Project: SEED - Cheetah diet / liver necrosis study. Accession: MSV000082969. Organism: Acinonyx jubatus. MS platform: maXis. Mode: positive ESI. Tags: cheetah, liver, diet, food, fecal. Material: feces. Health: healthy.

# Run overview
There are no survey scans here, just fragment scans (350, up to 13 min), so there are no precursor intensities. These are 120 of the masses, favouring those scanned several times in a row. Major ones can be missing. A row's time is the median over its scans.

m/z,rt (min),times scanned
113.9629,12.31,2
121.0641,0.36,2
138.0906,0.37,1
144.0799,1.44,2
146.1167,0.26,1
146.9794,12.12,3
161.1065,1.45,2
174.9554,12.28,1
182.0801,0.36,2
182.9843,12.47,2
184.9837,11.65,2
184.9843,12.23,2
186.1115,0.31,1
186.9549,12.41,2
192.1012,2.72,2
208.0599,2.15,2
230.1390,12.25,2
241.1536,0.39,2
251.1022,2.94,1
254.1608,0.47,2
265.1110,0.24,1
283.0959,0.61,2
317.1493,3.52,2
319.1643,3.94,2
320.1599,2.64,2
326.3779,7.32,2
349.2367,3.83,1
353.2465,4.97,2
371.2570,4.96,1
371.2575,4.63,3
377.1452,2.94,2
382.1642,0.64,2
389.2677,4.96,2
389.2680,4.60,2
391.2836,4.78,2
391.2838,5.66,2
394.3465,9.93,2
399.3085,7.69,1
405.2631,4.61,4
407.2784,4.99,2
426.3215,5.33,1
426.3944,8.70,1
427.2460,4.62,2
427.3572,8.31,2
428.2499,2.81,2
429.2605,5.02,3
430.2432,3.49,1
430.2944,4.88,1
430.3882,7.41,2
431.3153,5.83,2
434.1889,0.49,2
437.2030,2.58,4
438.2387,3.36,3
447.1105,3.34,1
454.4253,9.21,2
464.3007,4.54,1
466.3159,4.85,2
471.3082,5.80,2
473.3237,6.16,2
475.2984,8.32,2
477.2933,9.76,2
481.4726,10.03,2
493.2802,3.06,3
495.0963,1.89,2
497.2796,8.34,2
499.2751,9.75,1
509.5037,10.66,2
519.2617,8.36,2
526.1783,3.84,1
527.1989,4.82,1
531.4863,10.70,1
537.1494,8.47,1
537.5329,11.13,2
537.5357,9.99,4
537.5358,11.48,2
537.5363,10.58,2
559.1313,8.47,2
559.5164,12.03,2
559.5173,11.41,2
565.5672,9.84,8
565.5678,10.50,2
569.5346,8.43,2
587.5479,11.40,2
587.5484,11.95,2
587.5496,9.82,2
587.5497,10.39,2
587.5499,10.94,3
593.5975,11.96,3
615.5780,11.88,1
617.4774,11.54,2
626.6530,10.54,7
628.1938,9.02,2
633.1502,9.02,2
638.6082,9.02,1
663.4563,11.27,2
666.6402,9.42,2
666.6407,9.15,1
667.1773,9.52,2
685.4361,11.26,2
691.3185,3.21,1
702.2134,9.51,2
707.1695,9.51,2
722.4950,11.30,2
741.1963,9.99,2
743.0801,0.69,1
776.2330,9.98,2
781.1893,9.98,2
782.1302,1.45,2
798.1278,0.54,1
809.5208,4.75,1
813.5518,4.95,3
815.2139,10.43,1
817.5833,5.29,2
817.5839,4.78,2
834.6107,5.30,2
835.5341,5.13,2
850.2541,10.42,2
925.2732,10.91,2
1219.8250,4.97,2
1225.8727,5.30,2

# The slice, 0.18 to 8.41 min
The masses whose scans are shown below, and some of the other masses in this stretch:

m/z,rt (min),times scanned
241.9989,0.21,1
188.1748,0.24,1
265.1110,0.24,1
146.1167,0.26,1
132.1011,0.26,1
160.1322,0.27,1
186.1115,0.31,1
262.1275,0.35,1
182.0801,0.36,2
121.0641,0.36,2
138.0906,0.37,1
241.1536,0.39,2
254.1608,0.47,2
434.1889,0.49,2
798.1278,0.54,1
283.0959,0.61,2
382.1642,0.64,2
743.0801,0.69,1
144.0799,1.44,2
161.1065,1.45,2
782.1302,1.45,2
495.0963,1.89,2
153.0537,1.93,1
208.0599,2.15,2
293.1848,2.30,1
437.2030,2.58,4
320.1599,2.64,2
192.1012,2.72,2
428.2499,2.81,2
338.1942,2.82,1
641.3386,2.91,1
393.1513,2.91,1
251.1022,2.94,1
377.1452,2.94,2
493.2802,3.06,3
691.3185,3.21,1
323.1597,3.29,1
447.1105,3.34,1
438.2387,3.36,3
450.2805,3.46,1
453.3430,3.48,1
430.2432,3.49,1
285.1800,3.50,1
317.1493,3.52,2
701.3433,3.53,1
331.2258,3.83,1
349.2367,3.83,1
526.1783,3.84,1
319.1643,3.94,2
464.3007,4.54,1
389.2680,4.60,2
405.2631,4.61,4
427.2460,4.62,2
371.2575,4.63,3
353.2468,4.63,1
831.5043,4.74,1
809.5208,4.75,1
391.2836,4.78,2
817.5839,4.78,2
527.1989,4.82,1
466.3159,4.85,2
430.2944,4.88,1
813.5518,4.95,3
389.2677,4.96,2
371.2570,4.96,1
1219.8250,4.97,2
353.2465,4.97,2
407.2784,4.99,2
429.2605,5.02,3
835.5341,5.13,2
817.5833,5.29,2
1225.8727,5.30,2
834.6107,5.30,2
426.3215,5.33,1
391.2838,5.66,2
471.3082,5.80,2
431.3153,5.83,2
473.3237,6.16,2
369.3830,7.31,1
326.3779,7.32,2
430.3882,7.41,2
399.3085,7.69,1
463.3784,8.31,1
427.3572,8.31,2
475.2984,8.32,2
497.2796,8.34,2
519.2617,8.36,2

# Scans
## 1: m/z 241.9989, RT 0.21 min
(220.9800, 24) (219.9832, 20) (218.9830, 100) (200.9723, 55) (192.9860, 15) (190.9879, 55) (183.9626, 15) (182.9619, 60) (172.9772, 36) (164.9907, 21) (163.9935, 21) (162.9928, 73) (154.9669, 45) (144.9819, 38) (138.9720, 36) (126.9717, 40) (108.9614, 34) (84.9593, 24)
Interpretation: Reads as inorganic or metal-containing ion. Confidence 0.80.

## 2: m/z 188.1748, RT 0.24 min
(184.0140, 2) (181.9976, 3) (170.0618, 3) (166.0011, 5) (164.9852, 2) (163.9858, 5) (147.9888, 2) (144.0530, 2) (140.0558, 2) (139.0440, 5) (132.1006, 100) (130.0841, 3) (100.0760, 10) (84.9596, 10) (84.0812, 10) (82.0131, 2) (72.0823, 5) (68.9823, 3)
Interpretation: Ion formula C9H22N3O+; adduct and structure open. A better scan would help confirm this. Much of the strong signal is not assigned to this ion.

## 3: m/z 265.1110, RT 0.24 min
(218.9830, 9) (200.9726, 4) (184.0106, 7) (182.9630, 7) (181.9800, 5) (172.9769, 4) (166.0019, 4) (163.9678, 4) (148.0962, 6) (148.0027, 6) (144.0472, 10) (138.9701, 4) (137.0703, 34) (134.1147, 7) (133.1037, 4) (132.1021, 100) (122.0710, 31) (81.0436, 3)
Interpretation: Ion formula C12H17N4OS+; adduct and structure open. Much of the strong signal is not assigned to this ion.

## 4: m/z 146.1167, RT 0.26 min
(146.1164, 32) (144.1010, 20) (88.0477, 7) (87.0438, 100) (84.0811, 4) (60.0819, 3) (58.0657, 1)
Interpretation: Tentatively Acetylcholine, CC(=O)OCC[N+](C)(C)C (C7H16NO2, [M]+). Confidence 0.57.
Chance of each structure for C7H16NO2 [M]+: Acetylcholine, CC(=O)OCC[N+](C)(C)C (57%); Deoxycarnitine, C[N+](C)(C)CCCC(=O)O (9%); not listed (34%)
Peaks: 84.0811: C5H10N+ (C2H6O2 lost); 87.0438: C4H7O2+ (C3H9N lost); 146.1164: C7H16NO2+ precursor

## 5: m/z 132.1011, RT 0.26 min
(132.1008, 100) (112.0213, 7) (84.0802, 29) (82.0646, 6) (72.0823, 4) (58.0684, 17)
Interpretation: Ion C6H14NO2+, likely [M+H]+ of C6H13NO2; structure open. Confidence 0.86.
Peaks: 82.0646: C5H8N+; 84.0802: C5H10N+ (CH4O2 lost); 132.1008: C6H14NO2+ precursor

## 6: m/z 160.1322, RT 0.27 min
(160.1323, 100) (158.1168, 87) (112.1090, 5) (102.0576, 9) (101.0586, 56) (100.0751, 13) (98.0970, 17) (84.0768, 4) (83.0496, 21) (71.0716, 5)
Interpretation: Ion formula C8H18NO2+; adduct and structure open. Confidence 1.00.
Peaks: 83.0496: C5H7O+; 98.0970: C6H12N+ (C2H6O2 lost); 100.0751: C5H10NO+ (C3H8O lost); 101.0586: C5H9O2+ (C3H9N lost); 160.1323: C8H18NO2+ precursor

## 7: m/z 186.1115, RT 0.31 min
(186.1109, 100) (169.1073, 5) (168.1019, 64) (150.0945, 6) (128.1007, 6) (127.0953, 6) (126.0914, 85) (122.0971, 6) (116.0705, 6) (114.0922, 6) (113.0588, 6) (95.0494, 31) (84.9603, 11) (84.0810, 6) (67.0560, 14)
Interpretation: Ion C9H16NO3+, likely [M+H]+ of C9H15NO3; structure open. Confidence 0.89.
Peaks: 84.0810: C5H10N+; 95.0494: C6H7O+ (C3H9NO2 lost); 113.0588: C6H9O2+ (C3H7NO lost); 116.0705: C5H10NO2+ (C4H6O lost); 126.0914: C7H12NO+ (C2H4O2 lost); 168.1019: C9H14NO2+ (H2O lost); 186.1109: C9H16NO3+ precursor

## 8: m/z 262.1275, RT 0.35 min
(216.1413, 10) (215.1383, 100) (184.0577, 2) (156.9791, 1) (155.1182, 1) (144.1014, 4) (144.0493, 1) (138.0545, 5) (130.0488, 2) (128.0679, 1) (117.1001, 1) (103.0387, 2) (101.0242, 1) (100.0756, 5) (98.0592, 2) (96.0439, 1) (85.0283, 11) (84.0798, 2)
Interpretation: Ion formula C11H20NO6+; adduct and structure open. A better scan would help confirm this. Much of the strong signal is not assigned to this ion.

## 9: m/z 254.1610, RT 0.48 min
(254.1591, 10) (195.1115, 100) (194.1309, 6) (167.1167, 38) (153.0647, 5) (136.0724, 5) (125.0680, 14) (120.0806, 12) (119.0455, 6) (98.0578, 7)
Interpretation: Tentatively Verpacamide A, NC(N)=NCCCC1NC(=O)C2CCCN2C1=O or a related isomer (C11H19N5O2, [M+H]+). Confidence 0.57. Class: Carboxylic acids and derivatives.
Peaks: 120.0806: C8H10N+; 153.0647: C7H9N2O2+; 167.1167: C9H15N2O+ (C2H5N3O lost); 195.1115: C10H15N2O2+ (CH5N3 lost); 254.1591: C11H20N5O2+ precursor

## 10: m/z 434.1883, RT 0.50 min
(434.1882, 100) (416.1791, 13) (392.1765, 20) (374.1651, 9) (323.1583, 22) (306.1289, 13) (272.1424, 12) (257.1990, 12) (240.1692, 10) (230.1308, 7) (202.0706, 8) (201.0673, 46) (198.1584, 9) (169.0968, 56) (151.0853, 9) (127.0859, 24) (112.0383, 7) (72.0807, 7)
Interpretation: Ion C17H32N5O4S2+, likely [M+H]+ of C17H31N5O4S2; structure open. Confidence 0.84. Class: Carboxylic acids and derivatives.
Peaks: 72.0807: C4H10N+; 112.0383: C5H6NO2+; 127.0859: C6H11N2O+; 151.0853: C8H11N2O+; 169.0968: C8H13N2O2+; 198.1584: C10H20N3O+; 201.0673: C8H13N2O2S+; 230.1308: C10H20N3OS+; 240.1692: C12H22N3O2+; 272.1424: C12H22N3O2S+; 306.1289: C12H24N3O2S2+; 374.1651: C15H28N5O2S2+ (C2H4O2 lost); 392.1765: C15H30N5O3S2+ (C2H2O lost); 416.1791: C17H30N5O3S2+ (H2O lost); 434.1882: C17H32N5O4S2+ precursor

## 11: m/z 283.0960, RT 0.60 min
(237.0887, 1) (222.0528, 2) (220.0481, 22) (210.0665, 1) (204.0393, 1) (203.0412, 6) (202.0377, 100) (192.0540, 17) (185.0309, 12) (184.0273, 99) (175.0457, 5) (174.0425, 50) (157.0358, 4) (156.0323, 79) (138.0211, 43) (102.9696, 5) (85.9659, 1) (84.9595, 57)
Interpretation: Probably not a sample metabolite as such: calcium adduct ion, CaC11H19N2O4+. Confidence 0.78.

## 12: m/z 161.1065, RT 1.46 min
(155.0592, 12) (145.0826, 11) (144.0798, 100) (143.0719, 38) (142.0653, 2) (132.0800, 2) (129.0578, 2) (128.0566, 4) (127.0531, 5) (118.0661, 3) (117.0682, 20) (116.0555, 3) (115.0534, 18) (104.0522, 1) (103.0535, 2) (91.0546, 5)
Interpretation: Likely Tryptamine, NCCc1c[nH]c2ccccc12 (C10H12N2, [M+H]+). Confidence 0.83. Class: Indoles and derivatives.
Chance of each structure for C10H12N2 [M+H]+: Tryptamine, NCCc1c[nH]c2ccccc12 (83%); not listed (17%)
Peaks: 91.0546: C7H7+ (C3H6N2 lost); 115.0534: C9H7+ (CH6N2 lost); 117.0682: C9H9+ (CH4N2 lost); 143.0719: C10H9N+•; 144.0798: C10H10N+ (NH3 lost)

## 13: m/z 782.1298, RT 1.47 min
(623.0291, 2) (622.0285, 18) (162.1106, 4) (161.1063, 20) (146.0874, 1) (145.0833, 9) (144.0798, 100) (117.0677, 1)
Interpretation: Fragments with one fitting formula: 161.1063 C10H13N2+, 144.0798 C10H10N+.

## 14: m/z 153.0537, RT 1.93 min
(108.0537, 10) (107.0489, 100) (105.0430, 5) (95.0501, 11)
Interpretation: Tentatively 4-hydroxyphenylacetic acid, O=C(O)Cc1ccc(O)cc1 or a related isomer (C8H8O3, [M+H]+). Confidence 0.52.
Chance of each structure for C8H8O3 [M+H]+: 4-hydroxyphenylacetic acid, O=C(O)Cc1ccc(O)cc1 (37%); not listed (63%)
Peaks: 107.0489: C7H7O+ (CH2O2 lost)

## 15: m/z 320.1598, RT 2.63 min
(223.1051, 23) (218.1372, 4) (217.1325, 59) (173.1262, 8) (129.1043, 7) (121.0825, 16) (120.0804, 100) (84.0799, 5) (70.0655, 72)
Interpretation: Likely Pro-Phe-Gly, O=C(O)CNC(=O)C(Cc1ccccc1)NC(=O)C1CCCN1 or a close isomer (C16H21N3O4, [M+H]+). Confidence 0.73. Class: Polypeptides.
Peaks: 70.0655: C4H8N+; 84.0799: C5H10N+; 120.0804: C8H10N+; 217.1325: C13H17N2O+; 223.1051: C11H15N2O3+ (C5H7NO lost)

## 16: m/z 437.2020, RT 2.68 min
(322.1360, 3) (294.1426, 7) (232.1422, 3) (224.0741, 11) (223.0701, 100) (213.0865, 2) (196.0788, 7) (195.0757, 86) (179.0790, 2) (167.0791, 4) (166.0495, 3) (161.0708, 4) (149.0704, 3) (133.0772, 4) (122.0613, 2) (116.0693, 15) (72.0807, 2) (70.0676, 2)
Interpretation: Tentative composition C20H29N4O7+. Confidence 0.58.
Peaks: 116.0693: C5H10NO2+; 195.0757: C9H11N2O3+; 223.0701: C10H11N2O4+; 294.1426: C14H20N3O4+

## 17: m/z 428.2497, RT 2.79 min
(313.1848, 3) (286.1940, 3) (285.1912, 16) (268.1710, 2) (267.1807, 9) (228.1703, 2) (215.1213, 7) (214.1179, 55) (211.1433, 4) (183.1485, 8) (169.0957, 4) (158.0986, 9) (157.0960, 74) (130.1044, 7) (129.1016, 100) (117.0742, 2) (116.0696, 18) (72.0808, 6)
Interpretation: Tentatively CC(C)C(NC(=O)CN)C(=O)NCC(=O)NC(C(=O)N1CCCC1C(=O)O)C(C)C or a related isomer (C19H33N5O6, [M+H]+). Confidence 0.61. Class: Polypeptides.
Peaks: 72.0808: C4H10N+; 116.0696: C5H10NO2+; 129.1016: C6H13N2O+; 157.0960: C7H13N2O2+; 183.1485: C10H19N2O+; 214.1179: C9H16N3O3+; 285.1912: C13H25N4O3+

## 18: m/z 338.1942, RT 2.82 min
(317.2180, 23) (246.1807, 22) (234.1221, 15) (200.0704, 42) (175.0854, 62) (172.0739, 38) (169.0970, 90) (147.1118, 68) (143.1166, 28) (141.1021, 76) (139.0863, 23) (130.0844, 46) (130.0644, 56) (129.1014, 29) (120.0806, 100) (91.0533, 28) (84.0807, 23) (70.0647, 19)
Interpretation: Fragments with one fitting formula: 147.1118 C6H15N2O2+, 141.1021 C7H13N2O+, 130.0644 C9H8N+, 120.0806 C8H10N+, 91.0533 C7H7+, 84.0807 C5H10N+, 70.0647 C4H8N+.

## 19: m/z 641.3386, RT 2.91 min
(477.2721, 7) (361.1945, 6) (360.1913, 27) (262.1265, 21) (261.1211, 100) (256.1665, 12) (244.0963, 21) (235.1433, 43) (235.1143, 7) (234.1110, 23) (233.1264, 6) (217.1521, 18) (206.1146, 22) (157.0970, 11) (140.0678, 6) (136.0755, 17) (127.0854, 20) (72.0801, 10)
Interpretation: Fragments with one fitting formula: 136.0755 C8H10NO+, 72.0801 C4H10N+.

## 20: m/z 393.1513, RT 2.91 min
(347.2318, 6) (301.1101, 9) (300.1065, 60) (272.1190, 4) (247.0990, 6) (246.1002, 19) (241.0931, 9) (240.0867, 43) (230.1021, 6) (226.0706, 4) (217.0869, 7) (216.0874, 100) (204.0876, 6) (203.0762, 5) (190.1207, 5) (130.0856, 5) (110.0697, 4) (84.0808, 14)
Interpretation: Tentatively COC(=O)NC(C(=O)OC)C(O)Cc1c(C)nc2n(C)c3nc[nH]c3c(=O)n12 (C16H20N6O6, [M+H]+). Confidence 0.64. Class: Carboxylic acids and derivatives.
Chance of each structure for C16H20N6O6 [M+H]+: COC(=O)NC(C(=O)OC)C(O)Cc1c(C)nc2n(C)c3nc[nH]c3c(=O)n12 (64%); COC(=O)NC(CC(O)c1c(C)nc2n(C)c3nc[nH]c3c(=O)n12)C(=O)OC (in silico) (3%); not listed (33%)
Peaks: 84.0808: C5H10N+; 110.0697: C5H8N3+; 130.0856: C6H12NO2+; 190.1207: C12H16NO+; 203.0762: C6H11N4O4+; 204.0876: C9H10N5O+; 216.0874: C10H10N5O+; 246.1002: C13H14N2O3+•; 300.1065: C14H14N5O3+ (C2H7NO3 lost)

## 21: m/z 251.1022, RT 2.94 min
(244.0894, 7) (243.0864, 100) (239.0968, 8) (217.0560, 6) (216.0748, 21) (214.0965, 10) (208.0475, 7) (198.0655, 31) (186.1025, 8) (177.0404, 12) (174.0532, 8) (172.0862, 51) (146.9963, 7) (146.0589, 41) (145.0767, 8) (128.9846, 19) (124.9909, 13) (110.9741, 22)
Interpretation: Ion formula C12H15N2O4+; adduct and structure open. A better scan would help confirm this. Much of the strong signal is not assigned to this ion.

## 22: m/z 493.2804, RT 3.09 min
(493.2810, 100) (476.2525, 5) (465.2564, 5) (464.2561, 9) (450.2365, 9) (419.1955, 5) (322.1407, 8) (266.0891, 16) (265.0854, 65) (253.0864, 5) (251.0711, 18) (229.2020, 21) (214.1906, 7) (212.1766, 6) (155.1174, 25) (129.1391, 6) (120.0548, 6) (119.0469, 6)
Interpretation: Tentatively O=C1C2c3cc(ccc3OC2c2ccc(O)cc2)C2CC(O)=NCCCN1CCCCNCCCN2 or a related isomer (C28H36N4O4, [M+H]+). Confidence 0.51.
Chance of each structure for C28H36N4O4 [M+H]+: O=C1C2c3cc(ccc3OC2c2ccc(O)cc2)C2CC(O)=NCCCN1CCCCNCCCN2 (35%); O=C1CC2NCCCNCCCCN(CCCN1)C(=O)C=Cc1ccc(O)c(c1)Oc1ccc2cc1 (12%); O=C1CC2NCCCNCCCCN(CCCN1)C(=O)C1c3c(cccc32)OC1c1ccc(O)cc1 (11%); O=C1CC2NCCCCNCCCN(CCCN1)C(=O)C1c3cc2ccc3OC1c1ccc(O)cc1 (6%); not listed (36%)
Peaks: 120.0548: C6H6N3+; 129.1391: C7H17N2+; 155.1174: C8H15N2O+; 214.1906: C11H24N3O+; 229.2020: C11H25N4O+; 253.0864: C16H13O3+; 265.0854: C17H13O3+; 419.1955: C25H27N2O4+ (C3H10N2 lost); 450.2365: C26H32N3O4+ (C2H5N lost); 476.2525: C28H34N3O4+ (NH3 lost); 493.2810: C28H37N4O4+ precursor

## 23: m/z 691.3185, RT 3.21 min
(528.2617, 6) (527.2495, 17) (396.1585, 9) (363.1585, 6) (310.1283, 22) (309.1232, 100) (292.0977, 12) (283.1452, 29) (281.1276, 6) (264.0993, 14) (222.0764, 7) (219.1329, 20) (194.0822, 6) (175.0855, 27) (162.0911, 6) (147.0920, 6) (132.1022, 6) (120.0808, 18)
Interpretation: Tentative composition C33H47N4O12+. Confidence 0.71.
Peaks: 120.0808: C8H10N+; 132.1022: C6H14NO2+; 147.0920: C9H11N2+; 162.0911: C10H12NO+; 175.0855: C10H11N2O+; 219.1329: C9H19N2O4+; 222.0764: C11H12NO4+; 281.1276: C17H17N2O2+; 283.1452: C22H19+; 292.0977: C6H18N3O10+; 309.1232: C18H17N2O3+; 396.1585: C14H26N3O10+

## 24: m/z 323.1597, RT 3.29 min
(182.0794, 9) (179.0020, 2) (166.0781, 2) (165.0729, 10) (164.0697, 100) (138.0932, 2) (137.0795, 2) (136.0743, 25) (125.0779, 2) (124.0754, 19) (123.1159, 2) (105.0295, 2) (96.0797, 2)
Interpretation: Tentative composition C16H23N2O5+. Confidence 0.51.
Peaks: 124.0754: C7H10NO+; 136.0743: C8H10NO+; 164.0697: C9H10NO2+; 182.0794: C9H12NO3+

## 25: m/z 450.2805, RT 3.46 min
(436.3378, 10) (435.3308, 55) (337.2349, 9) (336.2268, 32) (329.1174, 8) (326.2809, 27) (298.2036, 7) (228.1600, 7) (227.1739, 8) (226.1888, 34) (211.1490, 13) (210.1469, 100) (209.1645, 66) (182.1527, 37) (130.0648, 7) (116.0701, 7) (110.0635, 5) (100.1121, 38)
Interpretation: Fragments with one fitting formula: 130.0648 C9H8N+, 116.0701 C5H10NO2+, 100.1121 C6H14N+.

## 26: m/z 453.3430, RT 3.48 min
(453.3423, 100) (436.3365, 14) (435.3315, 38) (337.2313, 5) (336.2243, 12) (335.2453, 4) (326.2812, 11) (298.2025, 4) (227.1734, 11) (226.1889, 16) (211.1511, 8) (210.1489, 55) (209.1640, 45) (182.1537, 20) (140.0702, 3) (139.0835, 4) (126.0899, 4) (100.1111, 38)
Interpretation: Ion formula C24H45N4O4+; adduct and structure open. Confidence 1.00. Class: Lactams.
Peaks: 100.1111: C6H14N+; 126.0899: C7H12NO+; 140.0702: C7H10NO2+; 182.1537: C11H20NO+; 209.1640: C12H21N2O+; 210.1489: C12H20NO2+; 226.1889: C12H24N3O+; 227.1734: C12H23N2O2+; 326.2812: C23H36N+; 335.2453: C23H31N2+; 336.2243: C18H30N3O3+; 435.3315: C24H43N4O3+ (H2O lost); 453.3423: C24H45N4O4+ precursor

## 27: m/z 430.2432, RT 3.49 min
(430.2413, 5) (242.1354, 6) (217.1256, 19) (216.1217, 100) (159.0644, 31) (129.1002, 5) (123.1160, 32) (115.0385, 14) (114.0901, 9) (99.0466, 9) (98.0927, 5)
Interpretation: Likely COC(=O)CCC(=O)OCCN1C(C)(C)CC(OC(=O)CCC(=O)OC)CC1(C)C (C21H35NO8, [M+H]+). Confidence 0.77. Class: Carboxylic acids and derivatives.
Chance of each structure for C21H35NO8 [M+H]+: COC(=O)CCC(=O)OCCN1C(C)(C)CC(OC(=O)CCC(=O)OC)CC1(C)C (77%); not listed (23%)
Peaks: 114.0901: C6H12NO+; 115.0385: C5H7O3+; 123.1160: C9H15+; 159.0644: C7H11O4+; 216.1217: C10H18NO4+; 430.2413: C21H36NO8+ precursor

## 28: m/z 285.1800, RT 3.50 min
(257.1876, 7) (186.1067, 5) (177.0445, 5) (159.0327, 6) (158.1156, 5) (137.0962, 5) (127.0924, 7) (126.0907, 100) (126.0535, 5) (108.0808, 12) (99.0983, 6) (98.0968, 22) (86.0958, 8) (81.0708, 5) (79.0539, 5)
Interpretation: Ion C14H25N2O4+, likely [M+H]+ of C14H24N2O4; structure open. Confidence 0.79. Class: Carboxylic acids and derivatives.
Peaks: 79.0539: C6H7+; 86.0958: C5H12N+; 98.0968: C6H12N+; 108.0808: C7H10N+; 126.0535: C6H8NO2+; 126.0907: C7H12NO+; 137.0962: C9H13O+

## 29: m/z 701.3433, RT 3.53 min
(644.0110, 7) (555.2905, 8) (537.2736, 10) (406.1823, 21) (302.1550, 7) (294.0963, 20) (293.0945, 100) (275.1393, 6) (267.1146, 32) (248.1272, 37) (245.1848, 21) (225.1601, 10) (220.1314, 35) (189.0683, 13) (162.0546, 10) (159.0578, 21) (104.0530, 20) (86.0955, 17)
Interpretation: Fragments with one fitting formula: 86.0955 C5H12N+. Formula candidates: C41H53N2O4S2+, score 0.24.

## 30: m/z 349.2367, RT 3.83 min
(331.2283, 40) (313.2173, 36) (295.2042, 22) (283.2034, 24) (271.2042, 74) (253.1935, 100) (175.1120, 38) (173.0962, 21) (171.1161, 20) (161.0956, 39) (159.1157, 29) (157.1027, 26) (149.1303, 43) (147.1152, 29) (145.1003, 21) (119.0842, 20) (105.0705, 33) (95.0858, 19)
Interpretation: Ion C21H33O4+, likely [M+H]+ of C21H32O4; structure open. Confidence 0.81. Class: Steroids and steroid derivatives.
Chance of each structure for C21H32O4 [M+H]+: CC(=O)C1(O)CCC2C3CCC4CC(O)CCC4(C)C3C(=O)CC21C (44%); Alfadolone, CC12CC(=O)C3C(CCC4CC(O)CCC43C)C1CCC2C(=O)CO (30%); CC(=O)C1(O)CCC2C3CC(=O)C4CC(O)CCC4(C)C3CCC21C (6%); not listed (20%)
Peaks: 95.0858: C7H11+; 105.0705: C8H9+; 119.0842: C9H11+; 145.1003: C11H13+; 147.1152: C11H15+; 159.1157: C12H15+; 161.0956: C11H13O+; 171.1161: C13H15+; 173.0962: C12H13O+; 175.1120: C12H15O+; 253.1935: C19H25+; 271.2042: C19H27O+ (C2H6O3 lost); 283.2034: C20H27O+; 295.2042: C21H27O+ (3 H2O lost)

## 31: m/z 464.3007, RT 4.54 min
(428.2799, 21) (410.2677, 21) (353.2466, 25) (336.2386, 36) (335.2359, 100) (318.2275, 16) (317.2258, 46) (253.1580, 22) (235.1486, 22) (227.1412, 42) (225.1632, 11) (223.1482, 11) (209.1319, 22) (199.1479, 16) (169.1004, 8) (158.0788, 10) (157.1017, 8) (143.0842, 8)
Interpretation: Ion C26H42NO6+, likely [M+H]+ of C26H41NO6; structure open. Confidence 0.93. Class: Steroids and steroid derivatives.
Chance of each structure for C26H41NO6 [M+H]+: 7-oxo-glycodeoxycholate, CC(CCC(=O)NCC(=O)O)C1CCC2C3C(=O)CC4CC(O)CCC4(C)C3CC(O)C12C (49%); not listed (51%)
Peaks: 143.0842: C11H11+; 169.1004: C13H13+; 199.1479: C15H19+; 209.1319: C16H17+; 223.1482: C17H19+; 225.1632: C17H21+; 227.1412: C16H19O+; 235.1486: C18H19+; 253.1580: C18H21O+; 317.2258: C24H29+; 335.2359: C24H31O+; 353.2466: C24H33O2+; 410.2677: C26H36NO3+ (3 H2O lost); 428.2799: C26H38NO4+ (2 H2O lost)

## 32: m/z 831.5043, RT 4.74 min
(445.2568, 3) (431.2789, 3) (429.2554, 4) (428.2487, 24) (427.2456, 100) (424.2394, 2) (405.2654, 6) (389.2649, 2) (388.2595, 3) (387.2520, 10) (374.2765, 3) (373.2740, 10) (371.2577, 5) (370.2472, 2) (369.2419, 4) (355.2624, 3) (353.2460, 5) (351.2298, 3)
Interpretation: Level 2: 3a-7,12-diketo-cholanic-acid | C24H36O5 | [2M+Na]+ | CC(CCC(=O)O)C1CCC2C3C(=O)CC4CC(O)CCC4(C)C3CC(=O)C12C. Compound class: Lipids and lipid-like molecules / Steroids and steroid derivatives.
Peaks: 369.2419: C24H33O3+; 387.2520: C24H35O4+

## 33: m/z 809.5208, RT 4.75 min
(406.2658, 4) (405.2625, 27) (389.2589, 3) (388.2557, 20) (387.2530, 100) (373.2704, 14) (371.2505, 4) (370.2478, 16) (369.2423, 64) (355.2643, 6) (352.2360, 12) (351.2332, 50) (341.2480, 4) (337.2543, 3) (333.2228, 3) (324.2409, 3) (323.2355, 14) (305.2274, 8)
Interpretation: Elutes with scan 32, and the two masses fit one molecule, C24H36O5, as [2M+Na]+ there and [2M+H]+ here. The ion is then C48H73O10+.
Peaks: 323.2355: C23H31O+; 369.2423: C24H33O3+; 373.2704: C24H37O3+; 387.2530: C24H35O4+; 405.2625: C24H37O5+

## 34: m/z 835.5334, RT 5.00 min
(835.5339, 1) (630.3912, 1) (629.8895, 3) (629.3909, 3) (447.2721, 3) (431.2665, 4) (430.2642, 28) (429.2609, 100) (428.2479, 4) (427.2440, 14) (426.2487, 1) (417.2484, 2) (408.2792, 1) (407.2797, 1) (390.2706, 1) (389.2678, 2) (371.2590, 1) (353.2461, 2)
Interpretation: Ion formula C48H76NaO10+; adduct and structure open. Confidence 0.97. Class: Steroids and steroid derivatives.

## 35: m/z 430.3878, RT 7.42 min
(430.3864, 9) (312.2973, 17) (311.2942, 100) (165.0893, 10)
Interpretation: Ion formula C25H52NO4+; adduct and structure open. A better scan would help confirm this. Confidence 0.95.
Peaks: 165.0893: C10H13O2+; 311.2942: C20H39O2+; 430.3864: C25H52NO4+ precursor

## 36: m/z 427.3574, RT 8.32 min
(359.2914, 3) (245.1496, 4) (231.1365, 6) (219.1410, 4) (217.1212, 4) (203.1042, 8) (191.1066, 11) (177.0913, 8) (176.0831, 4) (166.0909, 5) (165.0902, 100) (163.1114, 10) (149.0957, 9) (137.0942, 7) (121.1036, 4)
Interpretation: Ion C29H47O2+, likely [M+H]+ of C29H46O2; structure open. Confidence 0.70. Class: Prenol lipids.
Peaks: 149.0957: C10H13O+; 163.1114: C11H15O+; 165.0902: C10H13O2+; 177.0913: C11H13O2+; 191.1066: C12H15O2+; 231.1365: C15H19O2+

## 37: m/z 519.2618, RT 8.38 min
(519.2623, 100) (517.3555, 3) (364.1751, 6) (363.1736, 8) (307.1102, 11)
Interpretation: Tentative composition C32H36N2NaO3+. This ion alone may not settle the call. Confidence 0.83.
Peaks: 307.1102: C23H15O+; 363.1736: C27H23O+; 519.2623: C32H36N2NaO3+ precursor

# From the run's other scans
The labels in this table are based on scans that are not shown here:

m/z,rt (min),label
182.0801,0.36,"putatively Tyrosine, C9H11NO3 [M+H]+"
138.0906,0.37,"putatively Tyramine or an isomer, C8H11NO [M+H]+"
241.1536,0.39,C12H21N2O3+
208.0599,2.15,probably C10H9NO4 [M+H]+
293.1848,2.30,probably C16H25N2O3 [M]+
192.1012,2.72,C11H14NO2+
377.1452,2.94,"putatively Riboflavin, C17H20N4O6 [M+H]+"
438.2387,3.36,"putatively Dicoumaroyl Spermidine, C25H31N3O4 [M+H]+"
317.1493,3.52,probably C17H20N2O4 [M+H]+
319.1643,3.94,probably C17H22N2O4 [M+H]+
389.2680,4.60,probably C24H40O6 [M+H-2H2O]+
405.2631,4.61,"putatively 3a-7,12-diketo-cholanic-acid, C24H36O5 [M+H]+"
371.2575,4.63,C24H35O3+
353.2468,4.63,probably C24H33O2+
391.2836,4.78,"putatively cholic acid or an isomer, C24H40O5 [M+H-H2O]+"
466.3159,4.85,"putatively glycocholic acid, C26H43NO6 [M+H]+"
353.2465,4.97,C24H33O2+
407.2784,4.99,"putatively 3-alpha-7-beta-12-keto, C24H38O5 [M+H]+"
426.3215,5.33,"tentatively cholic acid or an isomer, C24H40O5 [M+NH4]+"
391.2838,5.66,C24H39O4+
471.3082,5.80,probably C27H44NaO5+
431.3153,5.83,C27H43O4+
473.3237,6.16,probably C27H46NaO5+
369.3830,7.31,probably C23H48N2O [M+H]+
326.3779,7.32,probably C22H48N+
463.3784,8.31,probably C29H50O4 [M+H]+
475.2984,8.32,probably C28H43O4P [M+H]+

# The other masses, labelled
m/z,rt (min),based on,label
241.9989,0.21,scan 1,probably an inorganic or metal-containing ion
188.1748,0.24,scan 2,probably C9H22N3O+ (the spectrum may be mixed)
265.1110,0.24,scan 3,probably C12H17N4OS+ (the spectrum may be mixed)
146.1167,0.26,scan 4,"tentatively Acetylcholine, C7H16NO2 [M]+"
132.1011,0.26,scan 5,probably C6H13NO2 [M+H]+
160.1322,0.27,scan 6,C8H18NO2+
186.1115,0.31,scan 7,probably C9H15NO3 [M+H]+
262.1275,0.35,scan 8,probably C11H20NO6+ (the spectrum may be mixed)
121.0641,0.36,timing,probably [M+H-NH3]+ of the molecule that gives 138.0906 (putatively Tyramine or an isomer)
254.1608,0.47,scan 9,"tentatively Verpacamide A or an isomer, C11H19N5O2 [M+H]+"
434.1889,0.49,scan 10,probably C17H31N5O4S2 [M+H]+
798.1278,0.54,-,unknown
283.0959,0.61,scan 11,probably a calcium adduct ion
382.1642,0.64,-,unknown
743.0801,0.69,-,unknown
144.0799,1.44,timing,probably [M+H-NH3]+ of the molecule that gives 161.1065 (likely Tryptamine)
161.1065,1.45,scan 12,"likely Tryptamine, C10H12N2 [M+H]+"
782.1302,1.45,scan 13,unknown
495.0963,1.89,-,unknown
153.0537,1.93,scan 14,"tentatively 4-hydroxyphenylacetic acid or an isomer, C8H8O3 [M+H]+"
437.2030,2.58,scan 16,tentatively C20H29N4O7+
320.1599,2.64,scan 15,"likely Pro-Phe-Gly or an isomer, C16H21N3O4 [M+H]+"
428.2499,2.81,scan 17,"tentatively CC(C)C(NC(=O)CN)C(=O)NCC(=O)NC(C(=O)N1CCCC1C(=O)O)C(C)C or an isomer, C19H33N5O6 [M+H]+"
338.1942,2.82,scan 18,unknown
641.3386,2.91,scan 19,unknown
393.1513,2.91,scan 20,"tentatively COC(=O)NC(C(=O)OC)C(O)Cc1c(C)nc2n(C)c3nc[nH]c3c(=O)n12, C16H20N6O6 [M+H]+"
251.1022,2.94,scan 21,probably C12H15N2O4+ (the spectrum may be mixed)
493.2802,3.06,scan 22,"tentatively O=C1C2c3cc(ccc3OC2c2ccc(O)cc2)C2CC(O)=NCCCN1CCCCNCCCN2 or an isomer, C28H36N4O4 [M+H]+"
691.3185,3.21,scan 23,tentatively C33H47N4O12+
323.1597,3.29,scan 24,tentatively C16H23N2O5+
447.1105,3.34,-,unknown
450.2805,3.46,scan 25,unknown
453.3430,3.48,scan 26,C24H45N4O4+
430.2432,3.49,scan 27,"likely COC(=O)CCC(=O)OCCN1C(C)(C)CC(OC(=O)CCC(=O)OC)CC1(C)C, C21H35NO8 [M+H]+, usually a lab contaminant"
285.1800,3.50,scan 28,probably C14H24N2O4 [M+H]+
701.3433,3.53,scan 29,unknown
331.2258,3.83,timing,probably [M+H-H2O]+ of the molecule that gives 349.2367 (C21H32O4)
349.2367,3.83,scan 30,probably C21H32O4 [M+H]+
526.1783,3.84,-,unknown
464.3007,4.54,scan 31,probably C26H41NO6 [M+H]+
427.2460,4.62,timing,"probably [M+Na]+ of the molecule that gives 405.2631 (putatively 3a-7,12-diketo-cholanic-acid)"
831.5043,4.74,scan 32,"putatively 3a-7,12-diketo-cholanic-acid, C24H36O5 [2M+Na]+"
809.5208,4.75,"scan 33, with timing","probably [2M+H]+ of the molecule that gives 831.5043 (putatively 3a-7,12-diketo-cholanic-acid)"
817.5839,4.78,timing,probably [2M+H]+ of the molecule that gives 391.2836 (putatively cholic acid or an isomer)
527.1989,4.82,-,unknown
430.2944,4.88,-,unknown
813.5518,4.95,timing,probably [2M+H]+ of the molecule that gives 407.2784 (putatively 3-alpha-7-beta-12-keto)
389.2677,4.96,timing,probably [M+H-H2O]+ of the molecule that gives 407.2784 (putatively 3-alpha-7-beta-12-keto)
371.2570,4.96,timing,probably [M+H-2H2O]+ of the molecule that gives 407.2784 (putatively 3-alpha-7-beta-12-keto)
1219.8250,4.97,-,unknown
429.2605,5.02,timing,probably [M+Na]+ of the molecule that gives 407.2784 (putatively 3-alpha-7-beta-12-keto)
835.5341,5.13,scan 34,C48H76NaO10+
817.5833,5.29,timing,probably [2M+H]+ of the molecule that gives 426.3215 (tentatively cholic acid or an isomer)
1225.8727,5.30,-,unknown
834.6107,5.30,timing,probably [2M+NH4]+ of the molecule that gives 426.3215 (tentatively cholic acid or an isomer)
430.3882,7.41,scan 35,probably C25H52NO4+
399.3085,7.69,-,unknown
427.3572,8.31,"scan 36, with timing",probably [M+H-2H2O]+ of the molecule that gives 463.3784 (C29H50O4)
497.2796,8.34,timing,probably [M+Na]+ of the molecule that gives 475.2984 (C28H43O4P)
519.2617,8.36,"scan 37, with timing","tentatively C32H36N2NaO3+, though it may just be [M+2Na-H]+ of the molecule that gives 475.2984 (C28H43O4P)"

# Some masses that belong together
- At 0.37 min, 2 masses probably come from one molecule, putatively Tyramine or an isomer (C8H11NO): 138.0906 [M+H]+ and 121.0641 [M+H-NH3]+.
- At 1.45 min, 2 masses probably come from one molecule, likely Tryptamine (C10H12N2): 161.1065 [M+H]+ and 144.0799 [M+H-NH3]+.
- At 3.83 min, 2 masses probably come from one molecule, C21H32O4: 349.2367 [M+H]+ and 331.2258 [M+H-H2O]+.
- At 4.61 min, 2 masses probably come from one molecule, putatively 3a-7,12-diketo-cholanic-acid (C24H36O5): 405.2631 [M+H]+ and 427.2460 [M+Na]+.
- At 4.74 min, 2 masses probably come from one molecule, putatively 3a-7,12-diketo-cholanic-acid (C24H36O5): 831.5043 [2M+Na]+ and 809.5208 [2M+H]+.
- At 4.78 min, 2 masses probably come from one molecule, putatively cholic acid or an isomer (C24H40O5): 391.2836 [M+H-H2O]+ and 817.5839 [2M+H]+.
- At 4.99 min, 5 masses probably come from one molecule, putatively 3-alpha-7-beta-12-keto (C24H38O5): 407.2784 [M+H]+, 429.2605 [M+Na]+, 389.2677 [M+H-H2O]+, 371.2570 [M+H-2H2O]+ and 813.5518 [2M+H]+.
- At 5.33 min, 3 masses probably come from one molecule, tentatively cholic acid or an isomer (C24H40O5): 426.3215 [M+NH4]+, 817.5833 [2M+H]+ and 834.6107 [2M+NH4]+.
- At 8.31 min, 2 masses probably come from one molecule, C29H50O4: 463.3784 [M+H]+ and 427.3572 [M+H-2H2O]+.
- At 8.32 min, 2 masses probably come from one molecule, C28H43O4P: 475.2984 [M+H]+ and 497.2796 [M+Na]+.